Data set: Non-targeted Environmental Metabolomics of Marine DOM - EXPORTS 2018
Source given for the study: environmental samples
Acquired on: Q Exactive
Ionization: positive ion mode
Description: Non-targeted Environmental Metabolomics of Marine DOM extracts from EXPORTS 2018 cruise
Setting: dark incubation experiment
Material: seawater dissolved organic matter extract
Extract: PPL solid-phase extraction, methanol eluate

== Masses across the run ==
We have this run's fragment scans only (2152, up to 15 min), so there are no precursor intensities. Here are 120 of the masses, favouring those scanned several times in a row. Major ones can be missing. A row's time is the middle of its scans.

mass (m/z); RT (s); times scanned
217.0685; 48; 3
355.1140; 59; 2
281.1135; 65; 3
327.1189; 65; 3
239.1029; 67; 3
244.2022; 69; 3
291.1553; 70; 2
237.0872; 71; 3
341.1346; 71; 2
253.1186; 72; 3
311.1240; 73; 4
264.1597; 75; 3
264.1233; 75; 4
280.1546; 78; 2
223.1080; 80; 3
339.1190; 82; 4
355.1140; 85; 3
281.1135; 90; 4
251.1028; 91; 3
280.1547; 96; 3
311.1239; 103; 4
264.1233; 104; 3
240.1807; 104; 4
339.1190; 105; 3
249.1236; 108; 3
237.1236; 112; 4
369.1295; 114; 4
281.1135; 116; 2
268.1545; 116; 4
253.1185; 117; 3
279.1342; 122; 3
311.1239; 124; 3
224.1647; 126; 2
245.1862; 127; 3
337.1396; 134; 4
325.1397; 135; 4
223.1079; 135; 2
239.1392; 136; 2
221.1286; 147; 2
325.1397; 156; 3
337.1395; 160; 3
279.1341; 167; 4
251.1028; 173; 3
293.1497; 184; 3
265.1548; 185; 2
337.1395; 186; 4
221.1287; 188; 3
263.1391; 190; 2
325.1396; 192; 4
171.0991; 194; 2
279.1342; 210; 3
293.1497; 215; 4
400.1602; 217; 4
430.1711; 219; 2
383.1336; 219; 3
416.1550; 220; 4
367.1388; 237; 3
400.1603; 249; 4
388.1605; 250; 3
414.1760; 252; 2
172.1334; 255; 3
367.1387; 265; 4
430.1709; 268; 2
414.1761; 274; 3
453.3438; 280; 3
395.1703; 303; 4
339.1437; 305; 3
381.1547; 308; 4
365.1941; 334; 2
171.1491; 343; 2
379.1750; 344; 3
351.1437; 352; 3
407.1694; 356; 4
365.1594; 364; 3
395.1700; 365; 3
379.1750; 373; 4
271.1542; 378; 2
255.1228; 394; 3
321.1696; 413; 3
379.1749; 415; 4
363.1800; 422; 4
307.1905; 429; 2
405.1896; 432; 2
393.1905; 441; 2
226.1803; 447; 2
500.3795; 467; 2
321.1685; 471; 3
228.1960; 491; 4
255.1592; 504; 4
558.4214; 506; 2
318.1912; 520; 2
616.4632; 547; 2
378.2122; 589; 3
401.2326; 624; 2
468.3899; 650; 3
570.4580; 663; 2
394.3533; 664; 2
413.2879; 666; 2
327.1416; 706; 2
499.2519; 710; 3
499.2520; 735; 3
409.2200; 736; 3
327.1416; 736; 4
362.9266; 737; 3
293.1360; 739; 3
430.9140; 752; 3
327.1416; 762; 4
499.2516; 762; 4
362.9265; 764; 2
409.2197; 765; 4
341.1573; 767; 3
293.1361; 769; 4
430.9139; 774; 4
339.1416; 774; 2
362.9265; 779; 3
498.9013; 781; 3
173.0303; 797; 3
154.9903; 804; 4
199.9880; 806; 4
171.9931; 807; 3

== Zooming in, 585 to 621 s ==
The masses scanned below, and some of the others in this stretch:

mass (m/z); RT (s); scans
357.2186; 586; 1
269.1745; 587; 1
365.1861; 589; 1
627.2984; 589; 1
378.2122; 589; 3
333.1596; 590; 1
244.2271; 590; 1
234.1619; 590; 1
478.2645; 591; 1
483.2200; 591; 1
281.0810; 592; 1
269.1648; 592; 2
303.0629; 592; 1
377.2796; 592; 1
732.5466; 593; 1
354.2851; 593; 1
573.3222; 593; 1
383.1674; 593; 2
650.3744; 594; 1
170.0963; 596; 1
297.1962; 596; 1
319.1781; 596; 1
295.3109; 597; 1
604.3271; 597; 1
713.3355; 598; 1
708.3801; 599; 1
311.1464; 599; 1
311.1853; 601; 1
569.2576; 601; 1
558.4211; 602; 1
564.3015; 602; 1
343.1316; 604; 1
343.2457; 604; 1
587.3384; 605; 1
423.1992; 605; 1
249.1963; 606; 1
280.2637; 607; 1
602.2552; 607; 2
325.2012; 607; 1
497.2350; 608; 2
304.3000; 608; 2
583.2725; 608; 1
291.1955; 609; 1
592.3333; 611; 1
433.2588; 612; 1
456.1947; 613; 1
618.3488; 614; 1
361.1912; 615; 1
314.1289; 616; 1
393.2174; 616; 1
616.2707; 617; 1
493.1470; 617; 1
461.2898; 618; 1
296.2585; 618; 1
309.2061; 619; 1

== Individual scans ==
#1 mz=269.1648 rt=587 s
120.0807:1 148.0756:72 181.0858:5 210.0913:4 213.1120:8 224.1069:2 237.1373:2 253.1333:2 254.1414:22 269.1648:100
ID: Michler`s ketone, C17H20N2O, [M+H]+, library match (level 2). SMILES CN(C)c1ccc(C(=O)c2ccc(N(C)C)cc2)cc1. Belongs to Benzenoids / Benzene and substituted derivatives.
Annotated peaks: 269.1648 C17H21N2O+ precursor; 254.1414 C16H18N2O+•; 253.1333 C16H17N2O+ (CH4 lost); 224.1069 C15H14NO+ (C2H7N lost); 210.0913 C14H12NO+ (C3H9N lost); 148.0756 C9H10NO+ (*C(=O)c1ccc(N(C)C)cc1)

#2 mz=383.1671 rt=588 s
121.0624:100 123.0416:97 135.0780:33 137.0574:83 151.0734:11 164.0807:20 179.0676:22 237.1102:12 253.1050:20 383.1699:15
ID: C17H28NaO8+; most likely C17H28O8 as [M+Na]+. No structure assigned. Estimated probability 0.81.
Annotated peaks: 383.1699 C17H28NaO8+ precursor; 253.1050 C11H18NaO5+; 237.1102 C11H18NaO4+; 179.0676 C8H12NaO3+; 151.0734 C7H12NaO2+; 137.0574 C6H10NaO2+; 135.0780 C7H12NaO+; 123.0416 C5H8NaO2+; 121.0624 C6H10NaO+

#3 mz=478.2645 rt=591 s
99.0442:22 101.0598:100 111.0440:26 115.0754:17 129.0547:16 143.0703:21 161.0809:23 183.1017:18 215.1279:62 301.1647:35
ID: C22H40NO10+; most likely C22H36O10 as [M+NH4]+. No structure assigned. Estimated probability 0.96. Likely class: Carboxylic acids and derivatives.
Annotated peaks: 301.1647 C15H25O6+; 215.1279 C11H19O4+; 183.1017 C10H15O3+; 161.0809 C7H13O4+; 143.0703 C7H11O3+; 129.0547 C6H9O3+; 115.0754 C6H11O2+; 111.0440 C6H7O2+; 101.0598 C5H9O2+; 99.0442 C5H7O2+

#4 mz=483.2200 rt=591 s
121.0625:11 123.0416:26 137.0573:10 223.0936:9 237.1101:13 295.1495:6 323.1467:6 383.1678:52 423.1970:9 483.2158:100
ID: Elutes with scan 3, and together they fit one molecule, C22H36O10, as [M+NH4]+ there and [M+Na]+ here. From this scan alone: Candidate ion formulas, none certain: C22H36NaO10+, score 0.24.

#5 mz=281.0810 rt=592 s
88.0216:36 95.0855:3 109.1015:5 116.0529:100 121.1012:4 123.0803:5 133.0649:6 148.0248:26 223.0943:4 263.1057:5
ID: C10H21N2OS3+; most likely C10H20N2OS3 as [M+H]+. No structure assigned. Estimated probability 0.96.
Chance of each structure for C10H20N2OS3 [M+H]+: S-(diethylcarbamothioylsulfanyl) N,N-diethylcarbamothioate, CCN(CC)C(=O)SSC(=S)N(CC)CC: 0.27; something else: 0.73
Annotated peaks: 223.0943 C8H19N2OS2+ (C2H2S lost); 148.0248 C5H10NS2+; 133.0649 C9H9O+; 123.0803 C8H11O+; 116.0529 C5H10NS+; 109.1015 C8H13+; 88.0216 C3H6NS+

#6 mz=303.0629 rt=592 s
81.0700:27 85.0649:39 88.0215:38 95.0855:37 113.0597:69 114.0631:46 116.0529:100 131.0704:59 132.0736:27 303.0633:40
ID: Elutes with scan 5, and the two masses fit one molecule, C10H20N2OS3, as [M+H]+ there and [M+Na]+ here. That would make the ion C10H20N2NaOS3+.
Annotated peaks: 303.0633 C10H20N2NaOS3+ precursor; 116.0529 C5H10NS+; 95.0855 C7H11+; 88.0215 C3H6NS+; 85.0649 C5H9O+; 81.0700 C6H9+

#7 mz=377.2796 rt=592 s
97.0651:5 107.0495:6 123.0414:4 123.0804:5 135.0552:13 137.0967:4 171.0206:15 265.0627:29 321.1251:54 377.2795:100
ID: Small ions: 123.0804 C8H11O+, 107.0495 C7H7O+, 97.0651 C6H9O+.

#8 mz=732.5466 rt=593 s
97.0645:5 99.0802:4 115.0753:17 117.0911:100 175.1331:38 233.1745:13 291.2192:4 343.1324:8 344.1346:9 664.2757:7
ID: [M+NH4]+ of C36H74O13, probably PPG (12), CC(O)COC(C)COC(C)COC(C)COC(C)COC(C)COC(C)COC(C)COC(C)COC(C)COC(C)COC(C)CO. Estimated probability 0.88. Likely class: Organooxygen compounds.
Chance of each structure for C36H74O13 [M+NH4]+: PPG (12), CC(O)COC(C)COC(C)COC(C)COC(C)COC(C)COC(C)COC(C)COC(C)COC(C)COC(C)COC(C)CO: 0.88; something else: 0.12
Annotated peaks: 233.1745 C12H25O4+; 175.1331 C9H19O3+; 117.0911 C6H13O2+; 115.0753 C6H11O2+; 99.0802 C6H11O+; 97.0645 C6H9O+

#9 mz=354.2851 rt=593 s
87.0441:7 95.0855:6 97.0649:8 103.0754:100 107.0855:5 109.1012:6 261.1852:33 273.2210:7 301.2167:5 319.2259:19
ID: Tentative composition C17H40NO6+. The call may need more than this one scan. Estimated probability 0.61.
Chance of each structure for C17H36O6 [M+NH4]+: CCOCC(C)OCC(C)OCC(C)OCC(C)OCC(C)O: 0.09; CCOC(C)COC(C)COC(C)COC(C)COC(C)CO: 0.03; something else: 0.88
Annotated peaks: 109.1012 C8H13+; 107.0855 C8H11+; 103.0754 C5H11O2+; 97.0649 C6H9O+; 95.0855 C7H11+; 87.0441 C4H7O2+

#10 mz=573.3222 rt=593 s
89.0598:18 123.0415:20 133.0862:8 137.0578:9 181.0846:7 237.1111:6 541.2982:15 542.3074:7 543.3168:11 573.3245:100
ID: Small ions: 133.0862 C6H13O3+, 89.0598 C4H9O2+. Often a marker: 133.0862 (polyethylene glycol unit), 89.0598 (polyethylene glycol unit); isomers are possible.

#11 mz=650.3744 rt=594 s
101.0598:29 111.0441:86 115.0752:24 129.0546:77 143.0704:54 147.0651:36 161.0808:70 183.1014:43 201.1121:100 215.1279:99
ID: C31H56NO13+; most likely C31H52O13 as [M+NH4]+. No structure assigned. Estimated probability 0.91.
Annotated peaks: 215.1279 C11H19O4+; 201.1121 C10H17O4+; 183.1014 C10H15O3+; 161.0808 C7H13O4+; 147.0651 C6H11O4+; 143.0704 C7H11O3+; 129.0546 C6H9O3+; 115.0752 C6H11O2+; 111.0441 C6H7O2+; 101.0598 C5H9O2+

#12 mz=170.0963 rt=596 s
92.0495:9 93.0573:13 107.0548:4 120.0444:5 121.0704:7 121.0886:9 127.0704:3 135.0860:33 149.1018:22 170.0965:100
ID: Tentative composition C12H12N+. May be an in-source fragment.

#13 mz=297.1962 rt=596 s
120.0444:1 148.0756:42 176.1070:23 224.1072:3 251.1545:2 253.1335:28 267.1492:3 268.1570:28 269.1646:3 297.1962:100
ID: C19H25N2O+; most likely C19H24N2O as [M+H]+. No structure assigned. Estimated probability 0.98. Likely class: Benzene and substituted derivatives.
Annotated peaks: 297.1962 C19H25N2O+ precursor; 269.1646 C17H21N2O+ (C2H4 lost); 268.1570 C17H20N2O+•; 267.1492 C17H19N2O+ (C2H6 lost); 253.1335 C16H17N2O+ (C3H8 lost); 224.1072 C15H14NO+ (C4H11N lost); 176.1070 C11H14NO+; 148.0756 C9H10NO+

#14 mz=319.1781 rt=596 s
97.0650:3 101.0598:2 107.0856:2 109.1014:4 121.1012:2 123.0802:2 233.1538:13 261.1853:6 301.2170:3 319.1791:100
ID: Appears at about the same time as scan 13, and the two masses fit one molecule, C19H24N2O, as [M+H]+ there and [M+Na]+ here. The ion is then C19H24N2NaO+.

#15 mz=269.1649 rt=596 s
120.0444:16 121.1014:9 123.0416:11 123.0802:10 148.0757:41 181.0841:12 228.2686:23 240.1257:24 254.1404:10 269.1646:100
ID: C17H21N2O+; most likely C17H20N2O as [M+H]+. No structure assigned. Estimated probability 0.85.
Chance of each structure for C17H20N2O [M+H]+: 1,3-diethyldiphenylurea, CCN(C(=O)N(CC)c1ccccc1)c1ccccc1: 0.24; Michler`s ketone, CN(C)c1ccc(C(=O)c2ccc(N(C)C)cc2)cc1: 0.05; 4-(ethylamino)-N-(4-ethylphenyl)benzamide, CCNc1ccc(C(=O)Nc2ccc(CC)cc2)cc1: 0.05; something else: 0.66
Annotated peaks: 269.1646 C17H21N2O+ precursor; 240.1257 C15H16N2O+•; 148.0757 C9H10NO+; 123.0802 C8H11O+; 121.1014 C9H13+; 120.0444 C7H6NO+

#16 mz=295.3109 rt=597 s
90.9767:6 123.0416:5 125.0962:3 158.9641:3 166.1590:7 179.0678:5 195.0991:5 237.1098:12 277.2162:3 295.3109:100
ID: Tentative composition C19H39N2+. This ion alone may not settle the call.

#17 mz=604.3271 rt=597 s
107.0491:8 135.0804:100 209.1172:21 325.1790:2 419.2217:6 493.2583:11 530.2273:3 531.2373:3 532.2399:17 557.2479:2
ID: [M+NH4]+ of C36H42O7, probably CC(C)(c1ccc(O)cc1)c1ccc(OCC(O)COc2ccc(C(C)(C)c3ccc(OCC(O)CO)cc3)cc2)cc1. Estimated probability 0.74. Likely class: Benzene and substituted derivatives.
Chance of each structure for C36H42O7 [M+NH4]+: CC(C)(c1ccc(O)cc1)c1ccc(OCC(O)COc2ccc(C(C)(C)c3ccc(OCC(O)CO)cc3)cc2)cc1: 0.74; CC(C)(c1ccc(OCC(O)CO)cc1)c1ccc(Oc2ccc(C(C)(C)c3ccc(OCC(O)CO)cc3)cc2)cc1: 0.04; something else: 0.22
Annotated peaks: 493.2583 C30H37O6+; 419.2217 C27H31O4+; 209.1172 C12H17O3+ (*C(C)(C)c1ccc(OCC(O)CO)cc1); 135.0804 C9H11O+ (*C(C)(C)c1ccc(O)cc1); 107.0491 C7H7O+

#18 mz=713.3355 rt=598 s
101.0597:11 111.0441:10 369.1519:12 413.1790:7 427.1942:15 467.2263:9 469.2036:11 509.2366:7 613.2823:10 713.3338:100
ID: C33H54NaO15+; most likely C33H54O15 as [M+Na]+. No structure assigned. This ion alone may not settle the call. Estimated probability 0.89.
Annotated peaks: 713.3338 C33H54NaO15+ precursor; 613.2823 C28H46NaO13+; 509.2366 C24H38NaO10+; 469.2036 C21H34NaO10+; 467.2263 C22H36NaO9+; 427.1942 C19H32NaO9+; 413.1790 C18H30NaO9+; 369.1519 C16H26NaO8+; 111.0441 C6H7O2+; 101.0597 C5H9O2+

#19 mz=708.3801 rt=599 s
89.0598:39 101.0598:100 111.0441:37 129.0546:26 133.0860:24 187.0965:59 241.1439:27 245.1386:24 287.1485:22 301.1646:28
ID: Appears at about the same time as scan 18, and the two masses fit one molecule, C33H54O15, as [M+Na]+ there and [M+NH4]+ here. So this ion is probably C33H58NO15+.
Annotated peaks: 301.1646 C15H25O6+; 287.1485 C14H23O6+; 245.1386 C12H21O5+; 241.1439 C13H21O4+; 187.0965 C9H15O4+; 133.0860 C6H13O3+; 129.0546 C6H9O3+; 111.0441 C6H7O2+; 101.0598 C5H9O2+; 89.0598 C4H9O2+

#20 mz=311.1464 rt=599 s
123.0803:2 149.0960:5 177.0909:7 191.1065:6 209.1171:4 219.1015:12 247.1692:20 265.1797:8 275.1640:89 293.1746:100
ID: Tentative composition C14H24NaO6+. This scan alone may not settle the call. Much of the strong signal is not assigned to this ion.

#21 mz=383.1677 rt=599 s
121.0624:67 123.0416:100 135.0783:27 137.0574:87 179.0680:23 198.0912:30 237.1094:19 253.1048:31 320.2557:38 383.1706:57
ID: Precursor loses C6H10O4 to 237.1094. Candidate ion formulas, none certain: C17H28NaO8+, score 0.22.

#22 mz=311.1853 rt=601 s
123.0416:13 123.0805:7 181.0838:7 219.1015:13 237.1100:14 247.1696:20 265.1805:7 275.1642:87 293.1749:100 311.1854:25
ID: Tentative composition C17H27O5+. Estimated probability 0.72.
Annotated peaks: 311.1854 C17H27O5+ precursor; 293.1749 C17H25O4+ (H2O lost); 275.1642 C17H23O3+ (2 H2O lost); 265.1805 C16H25O3+ (CH2O2 lost); 247.1696 C16H23O2+ (CH2O2 + H2O lost); 123.0805 C8H11O+

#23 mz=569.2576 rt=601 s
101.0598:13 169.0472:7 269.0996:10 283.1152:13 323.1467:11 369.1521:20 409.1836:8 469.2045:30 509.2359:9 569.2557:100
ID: C26H42NaO12+; most likely C26H42O12 as [M+Na]+. No structure assigned. Estimated probability 0.96.
Annotated peaks: 569.2557 C26H42NaO12+ precursor; 509.2359 C24H38NaO10+ (C2H4O2 lost); 469.2045 C21H34NaO10+; 409.1836 C19H30NaO8+; 369.1521 C16H26NaO8+; 323.1467 C15H24NaO6+; 283.1152 C12H20NaO6+; 269.0996 C11H18NaO6+; 169.0472 C6H10NaO4+; 101.0598 C5H9O2+

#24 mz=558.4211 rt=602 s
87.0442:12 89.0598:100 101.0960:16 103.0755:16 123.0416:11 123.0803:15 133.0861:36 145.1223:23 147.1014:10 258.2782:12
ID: Tentative composition C27H60NO10+. Estimated probability 0.54.
Annotated peaks: 147.1014 C7H15O3+; 145.1223 C8H17O2+; 133.0861 C6H13O3+; 123.0803 C8H11O+; 103.0755 C5H11O2+; 101.0960 C6H13O+; 89.0598 C4H9O2+; 87.0442 C4H7O2+

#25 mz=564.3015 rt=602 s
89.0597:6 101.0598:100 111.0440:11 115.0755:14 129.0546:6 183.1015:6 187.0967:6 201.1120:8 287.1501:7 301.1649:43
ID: Elutes with scan 23, and together they fit one molecule, C26H42O12, as [M+Na]+ there and [M+NH4]+ here. That would make the ion C26H46NO12+.
Annotated peaks: 301.1649 C15H25O6+; 201.1120 C10H17O4+; 187.0967 C9H15O4+; 183.1015 C10H15O3+; 129.0546 C6H9O3+; 115.0755 C6H11O2+; 111.0440 C6H7O2+; 101.0598 C5H9O2+; 89.0597 C4H9O2+

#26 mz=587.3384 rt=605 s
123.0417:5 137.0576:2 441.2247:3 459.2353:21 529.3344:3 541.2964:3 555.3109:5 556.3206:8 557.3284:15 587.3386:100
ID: Precursor loses CH2O to 557.3284, C2H6O to 541.2964.

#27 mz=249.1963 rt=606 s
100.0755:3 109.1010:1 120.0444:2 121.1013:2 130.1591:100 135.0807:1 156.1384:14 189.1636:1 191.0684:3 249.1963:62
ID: C15H25N2O+; most likely C15H24N2O as [M+H]+. No structure assigned. Estimated probability 0.99. Likely class: Benzene and substituted derivatives.
Chance of each structure for C15H24N2O [M+H]+: 1,1-dibutyl-3-phenylurea, CCCCN(CCCC)C(=O)Nc1ccccc1: 0.46; CC(C)CN(CC(C)C)C(=O)Nc1ccccc1: 0.11; something else: 0.43
Annotated peaks: 249.1963 C15H25N2O+ precursor; 156.1384 C9H18NO+ (C6H7N lost); 130.1591 C8H20N+

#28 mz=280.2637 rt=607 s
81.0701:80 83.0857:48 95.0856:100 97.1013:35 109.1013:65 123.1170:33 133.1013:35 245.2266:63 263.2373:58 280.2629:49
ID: Ion formula C18H34NO+; adduct and structure open. Estimated probability 0.99. Likely class: Fatty Acyls.
Annotated peaks: 280.2629 C18H34NO+ precursor; 263.2373 C18H31O+ (NH3 lost); 245.2266 C18H29+ (H2O + NH3 lost); 133.1013 C10H13+; 123.1170 C9H15+; 109.1013 C8H13+; 97.1013 C7H13+; 95.0856 C7H11+; 83.0857 C6H11+; 81.0701 C6H9+

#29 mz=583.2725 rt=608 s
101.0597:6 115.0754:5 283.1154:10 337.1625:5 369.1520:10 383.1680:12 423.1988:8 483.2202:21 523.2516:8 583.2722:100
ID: C27H44NaO12+; most likely C27H44O12 as [M+Na]+. No structure assigned. Estimated probability 0.99.
Annotated peaks: 583.2722 C27H44NaO12+ precursor; 523.2516 C25H40NaO10+ (C2H4O2 lost); 483.2202 C22H36NaO10+; 423.1988 C20H32NaO8+; 383.1680 C17H28NaO8+; 369.1520 C16H26NaO8+; 337.1625 C16H26NaO6+; 283.1154 C12H20NaO6+; 115.0754 C6H11O2+; 101.0597 C5H9O2+

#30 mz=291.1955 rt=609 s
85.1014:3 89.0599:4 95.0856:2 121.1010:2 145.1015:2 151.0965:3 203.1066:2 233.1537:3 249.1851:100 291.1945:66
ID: Ion formula C18H27O3+; adduct and structure open. Estimated probability 1.00.
Annotated peaks: 291.1945 C18H27O3+ precursor; 249.1851 C16H25O2+ (C2H2O lost)

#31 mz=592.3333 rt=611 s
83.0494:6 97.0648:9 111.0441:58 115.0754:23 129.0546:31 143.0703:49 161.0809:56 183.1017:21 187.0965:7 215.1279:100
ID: C28H50NO12+; most likely C28H46O12 as [M+NH4]+. No structure assigned. Estimated probability 0.97.
Annotated peaks: 215.1279 C11H19O4+; 187.0965 C9H15O4+; 183.1017 C10H15O3+; 161.0809 C7H13O4+; 143.0703 C7H11O3+; 129.0546 C6H9O3+; 115.0754 C6H11O2+; 111.0441 C6H7O2+; 97.0648 C6H9O+; 83.0494 C5H7O+

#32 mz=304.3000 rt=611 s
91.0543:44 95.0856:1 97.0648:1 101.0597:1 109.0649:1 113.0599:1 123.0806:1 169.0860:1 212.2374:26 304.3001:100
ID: [M]+ of C21H38N: Benzododecinium, CCCCCCCCCCCC[N+](C)(C)Cc1ccccc1, or an isomer much like it. Estimated probability 0.97. Likely class: Benzene and substituted derivatives.
Annotated peaks: 304.3001 C21H38N+ precursor; 212.2374 C14H30N+ (C7H8 lost); 91.0543 C7H7+

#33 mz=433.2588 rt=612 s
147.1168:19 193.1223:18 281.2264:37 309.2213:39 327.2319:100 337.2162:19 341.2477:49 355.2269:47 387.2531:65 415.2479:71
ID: Ion formula C25H37O6+; adduct and structure open. Estimated probability 0.99.
Annotated peaks: 415.2479 C25H35O5+ (H2O lost); 387.2531 C24H35O4+ (CH2O2 lost); 355.2269 C23H31O3+ (C2H6O3 lost); 341.2477 C23H33O2+ (C2H4O4 lost); 337.2162 C23H29O2+; 327.2319 C22H31O2+; 309.2213 C22H29O+; 281.2264 C21H29+; 193.1223 C12H17O2+; 147.1168 C11H15+

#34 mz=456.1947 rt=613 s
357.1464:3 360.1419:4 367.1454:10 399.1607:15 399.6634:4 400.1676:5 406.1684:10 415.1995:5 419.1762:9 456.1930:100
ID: No confident match or formula.

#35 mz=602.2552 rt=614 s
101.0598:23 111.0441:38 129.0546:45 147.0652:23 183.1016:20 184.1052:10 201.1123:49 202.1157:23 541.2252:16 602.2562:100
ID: Small ions: 147.0652 C6H11O4+, 129.0546 C6H9O3+, 111.0441 C6H7O2+, 101.0598 C5H9O2+.

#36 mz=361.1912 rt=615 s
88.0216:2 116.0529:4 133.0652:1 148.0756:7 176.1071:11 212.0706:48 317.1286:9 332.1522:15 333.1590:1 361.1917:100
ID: Ion formula C23H25N2O2+; adduct and structure open. Estimated probability 0.99.
Annotated peaks: 361.1917 C23H25N2O2+ precursor; 332.1522 C21H20N2O2+•; 317.1286 C20H17N2O2+ (C3H8 lost); 212.0706 C13H10NO2+; 176.1071 C11H14NO+; 148.0756 C9H10NO+

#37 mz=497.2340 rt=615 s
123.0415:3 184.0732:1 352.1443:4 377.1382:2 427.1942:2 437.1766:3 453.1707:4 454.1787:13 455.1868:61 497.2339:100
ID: Tentative composition C33H29N4O+. Estimated probability 0.53.
Annotated peaks: 497.2339 C33H29N4O+ precursor; 455.1868 C30H23N4O+ (C3H6 lost); 454.1787 C30H22N4O+•; 453.1707 C30H21N4O+ (C3H8 lost); 437.1766 C30H21N4+ (C3H8O lost); 352.1443 C23H18N3O+

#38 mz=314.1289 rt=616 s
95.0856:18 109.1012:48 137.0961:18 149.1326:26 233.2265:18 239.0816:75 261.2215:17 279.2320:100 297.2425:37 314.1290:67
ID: Small ions: 149.1326 C11H17+, 109.1012 C8H13+, 95.0856 C7H11+.

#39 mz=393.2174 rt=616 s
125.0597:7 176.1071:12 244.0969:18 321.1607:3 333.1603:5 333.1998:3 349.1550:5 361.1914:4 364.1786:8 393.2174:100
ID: C24H29N2O3+; most likely C24H28N2O3 as [M+H]+. No structure assigned. Estimated probability 0.81.
Chance of each structure for C24H28N2O3 [M+H]+: 7-(diethylamino)-3-[4-(diethylamino)benzoyl]chromen-2-one, CCN(CC)c1ccc(C(=O)c2cc3ccc(N(CC)CC)cc3oc2=O)cc1: 0.19; CCc1cccc(CC)c1NC(=O)c1cc(C(=O)OC)c2c(CC)ccc(C)n12: 0.04; something else: 0.77
Annotated peaks: 393.2174 C24H29N2O3+ precursor; 364.1786 C22H24N2O3+•; 361.1914 C23H25N2O2+ (CH4O lost); 349.1550 C21H21N2O3+ (C3H8 lost); 333.1603 C21H21N2O2+ (C3H8O lost); 321.1607 C20H21N2O2+ (C4H8O lost); 244.0969 C14H14NO3+; 176.1071 C11H14NO+; 125.0597 C7H9O2+

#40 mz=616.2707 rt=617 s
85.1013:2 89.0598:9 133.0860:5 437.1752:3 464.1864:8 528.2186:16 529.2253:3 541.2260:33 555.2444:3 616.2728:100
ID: Small ions: 133.0860 C6H13O3+, 89.0598 C4H9O2+, 85.1013 C6H13+. Often a marker: 133.0860 (polyethylene glycol unit), 89.0598 (polyethylene glycol unit); isomers are possible.

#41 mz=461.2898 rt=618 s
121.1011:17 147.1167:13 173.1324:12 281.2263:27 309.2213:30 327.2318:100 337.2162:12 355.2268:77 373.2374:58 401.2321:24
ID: Ion formula C27H41O6+; adduct and structure open. Estimated probability 0.99.
Annotated peaks: 401.2321 C24H33O5+ (C3H8O lost); 373.2374 C23H33O4+ (C4H8O2 lost); 355.2268 C23H31O3+; 327.2318 C22H31O2+; 309.2213 C22H29O+; 281.2263 C21H29+; 173.1324 C13H17+; 147.1167 C11H15+; 121.1011 C9H13+

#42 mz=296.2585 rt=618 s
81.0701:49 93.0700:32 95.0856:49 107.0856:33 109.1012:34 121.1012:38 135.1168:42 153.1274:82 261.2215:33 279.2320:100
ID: Ion formula C18H34NO2+; adduct and structure open. Estimated probability 1.00.
Annotated peaks: 279.2320 C18H31O2+ (NH3 lost); 261.2215 C18H29O+ (H2O + NH3 lost); 153.1274 C10H17O+; 135.1168 C10H15+; 121.1012 C9H13+; 109.1012 C8H13+; 107.0856 C8H11+; 95.0856 C7H11+; 93.0700 C7H9+; 81.0701 C6H9+

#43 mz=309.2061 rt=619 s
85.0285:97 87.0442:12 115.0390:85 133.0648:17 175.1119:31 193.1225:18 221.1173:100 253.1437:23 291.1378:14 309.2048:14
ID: C18H29O4+; most likely C18H28O4 as [M+H]+. No structure assigned. Estimated probability 0.85.
Annotated peaks: 309.2048 C18H29O4+ precursor; 253.1437 C14H21O4+ (C4H8 lost); 221.1173 C13H17O3+ (C5H12O lost); 193.1225 C12H17O2+; 175.1119 C12H15O+; 133.0648 C9H9O+; 115.0390 C5H7O3+; 87.0442 C4H7O2+; 85.0285 C4H5O2+

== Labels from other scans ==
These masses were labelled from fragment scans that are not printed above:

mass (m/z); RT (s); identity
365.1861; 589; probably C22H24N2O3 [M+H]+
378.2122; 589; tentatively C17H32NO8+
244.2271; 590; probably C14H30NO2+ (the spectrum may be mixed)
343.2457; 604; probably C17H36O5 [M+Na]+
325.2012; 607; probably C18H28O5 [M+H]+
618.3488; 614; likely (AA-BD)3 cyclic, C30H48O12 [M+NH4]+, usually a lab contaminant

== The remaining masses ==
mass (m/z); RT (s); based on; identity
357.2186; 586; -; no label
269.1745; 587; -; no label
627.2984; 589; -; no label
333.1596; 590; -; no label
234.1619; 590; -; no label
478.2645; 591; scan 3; probably C22H36O10 [M+NH4]+
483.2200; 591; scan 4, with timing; probably [M+Na]+ of the molecule that gives 478.2645 (C22H36O10)
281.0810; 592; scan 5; probably C10H20N2OS3 [M+H]+
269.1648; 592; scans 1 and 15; putatively Michler`s ketone, C17H20N2O [M+H]+, usually a lab contaminant
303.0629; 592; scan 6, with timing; probably [M+Na]+ of the molecule that gives 281.0810 (C10H20N2OS3)
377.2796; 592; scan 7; no label
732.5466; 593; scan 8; likely PPG (12), C36H74O13 [M+NH4]+, usually a lab contaminant
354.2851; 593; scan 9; tentatively C17H40NO6+
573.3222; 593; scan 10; no label
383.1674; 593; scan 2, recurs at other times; probably C17H28O8 [M+Na]+ (perhaps background, or a peak's tail)
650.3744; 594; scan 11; probably C31H52O13 [M+NH4]+
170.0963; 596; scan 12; tentatively C12H12N+
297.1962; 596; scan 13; probably C19H24N2O [M+H]+
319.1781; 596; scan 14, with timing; probably [M+Na]+ of the molecule that gives 297.1962 (C19H24N2O)
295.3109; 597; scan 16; tentatively C19H39N2+
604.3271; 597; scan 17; likely CC(C)(c1ccc(O)cc1)c1ccc(OCC(O)COc2ccc(C(C)(C)c3ccc(OCC(O)CO)cc3)cc2)cc1, C36H42O7 [M+NH4]+, usually a lab contaminant
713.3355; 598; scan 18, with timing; probably [M+Na]+ of the molecule that gives 708.3801 (C33H54O15)
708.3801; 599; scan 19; probably C33H54O15 [M+NH4]+
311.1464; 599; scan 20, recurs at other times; tentatively C14H24NaO6+ (the spectrum may be mixed) (perhaps background, or a peak's tail)
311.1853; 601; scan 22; tentatively C17H27O5+
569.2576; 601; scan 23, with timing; probably [M+Na]+ of the molecule that gives 564.3015 (C26H42O12)
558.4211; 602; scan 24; tentatively C27H60NO10+
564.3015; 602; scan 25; probably C26H42O12 [M+NH4]+
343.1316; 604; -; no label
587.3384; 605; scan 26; no label
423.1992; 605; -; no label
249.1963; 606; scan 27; probably C15H24N2O [M+H]+
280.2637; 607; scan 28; C18H34NO+
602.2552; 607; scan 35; no label
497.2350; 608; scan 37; tentatively C33H29N4O+
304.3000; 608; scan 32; Benzododecinium or an isomer, C21H38N [M]+, usually a lab contaminant
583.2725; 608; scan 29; probably C27H44O12 [M+Na]+
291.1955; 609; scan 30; C18H27O3+
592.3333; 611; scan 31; probably C28H46O12 [M+NH4]+
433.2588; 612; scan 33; C25H37O6+
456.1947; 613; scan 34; no label
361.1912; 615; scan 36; C23H25N2O2+
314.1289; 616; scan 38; no label
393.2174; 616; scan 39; probably C24H28N2O3 [M+H]+
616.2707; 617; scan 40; no label
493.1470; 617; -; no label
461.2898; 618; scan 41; C27H41O6+
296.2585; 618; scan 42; C18H34NO2+
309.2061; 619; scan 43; probably C18H28O4 [M+H]+

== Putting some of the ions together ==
- At 591 s, 2 masses probably come from one molecule, C22H36O10: 478.2645 [M+NH4]+ and 483.2200 [M+Na]+.
- At 592 s, 2 masses probably come from one molecule, C10H20N2OS3: 281.0810 [M+H]+ and 303.0629 [M+Na]+.
- At 596 s, 2 masses probably come from one molecule, C19H24N2O: 297.1962 [M+H]+ and 319.1781 [M+Na]+.
- At 599 s, 2 masses probably come from one molecule, C33H54O15: 708.3801 [M+NH4]+ and 713.3355 [M+Na]+.
- At 602 s, 2 masses probably come from one molecule, C26H42O12: 564.3015 [M+NH4]+ and 569.2576 [M+Na]+.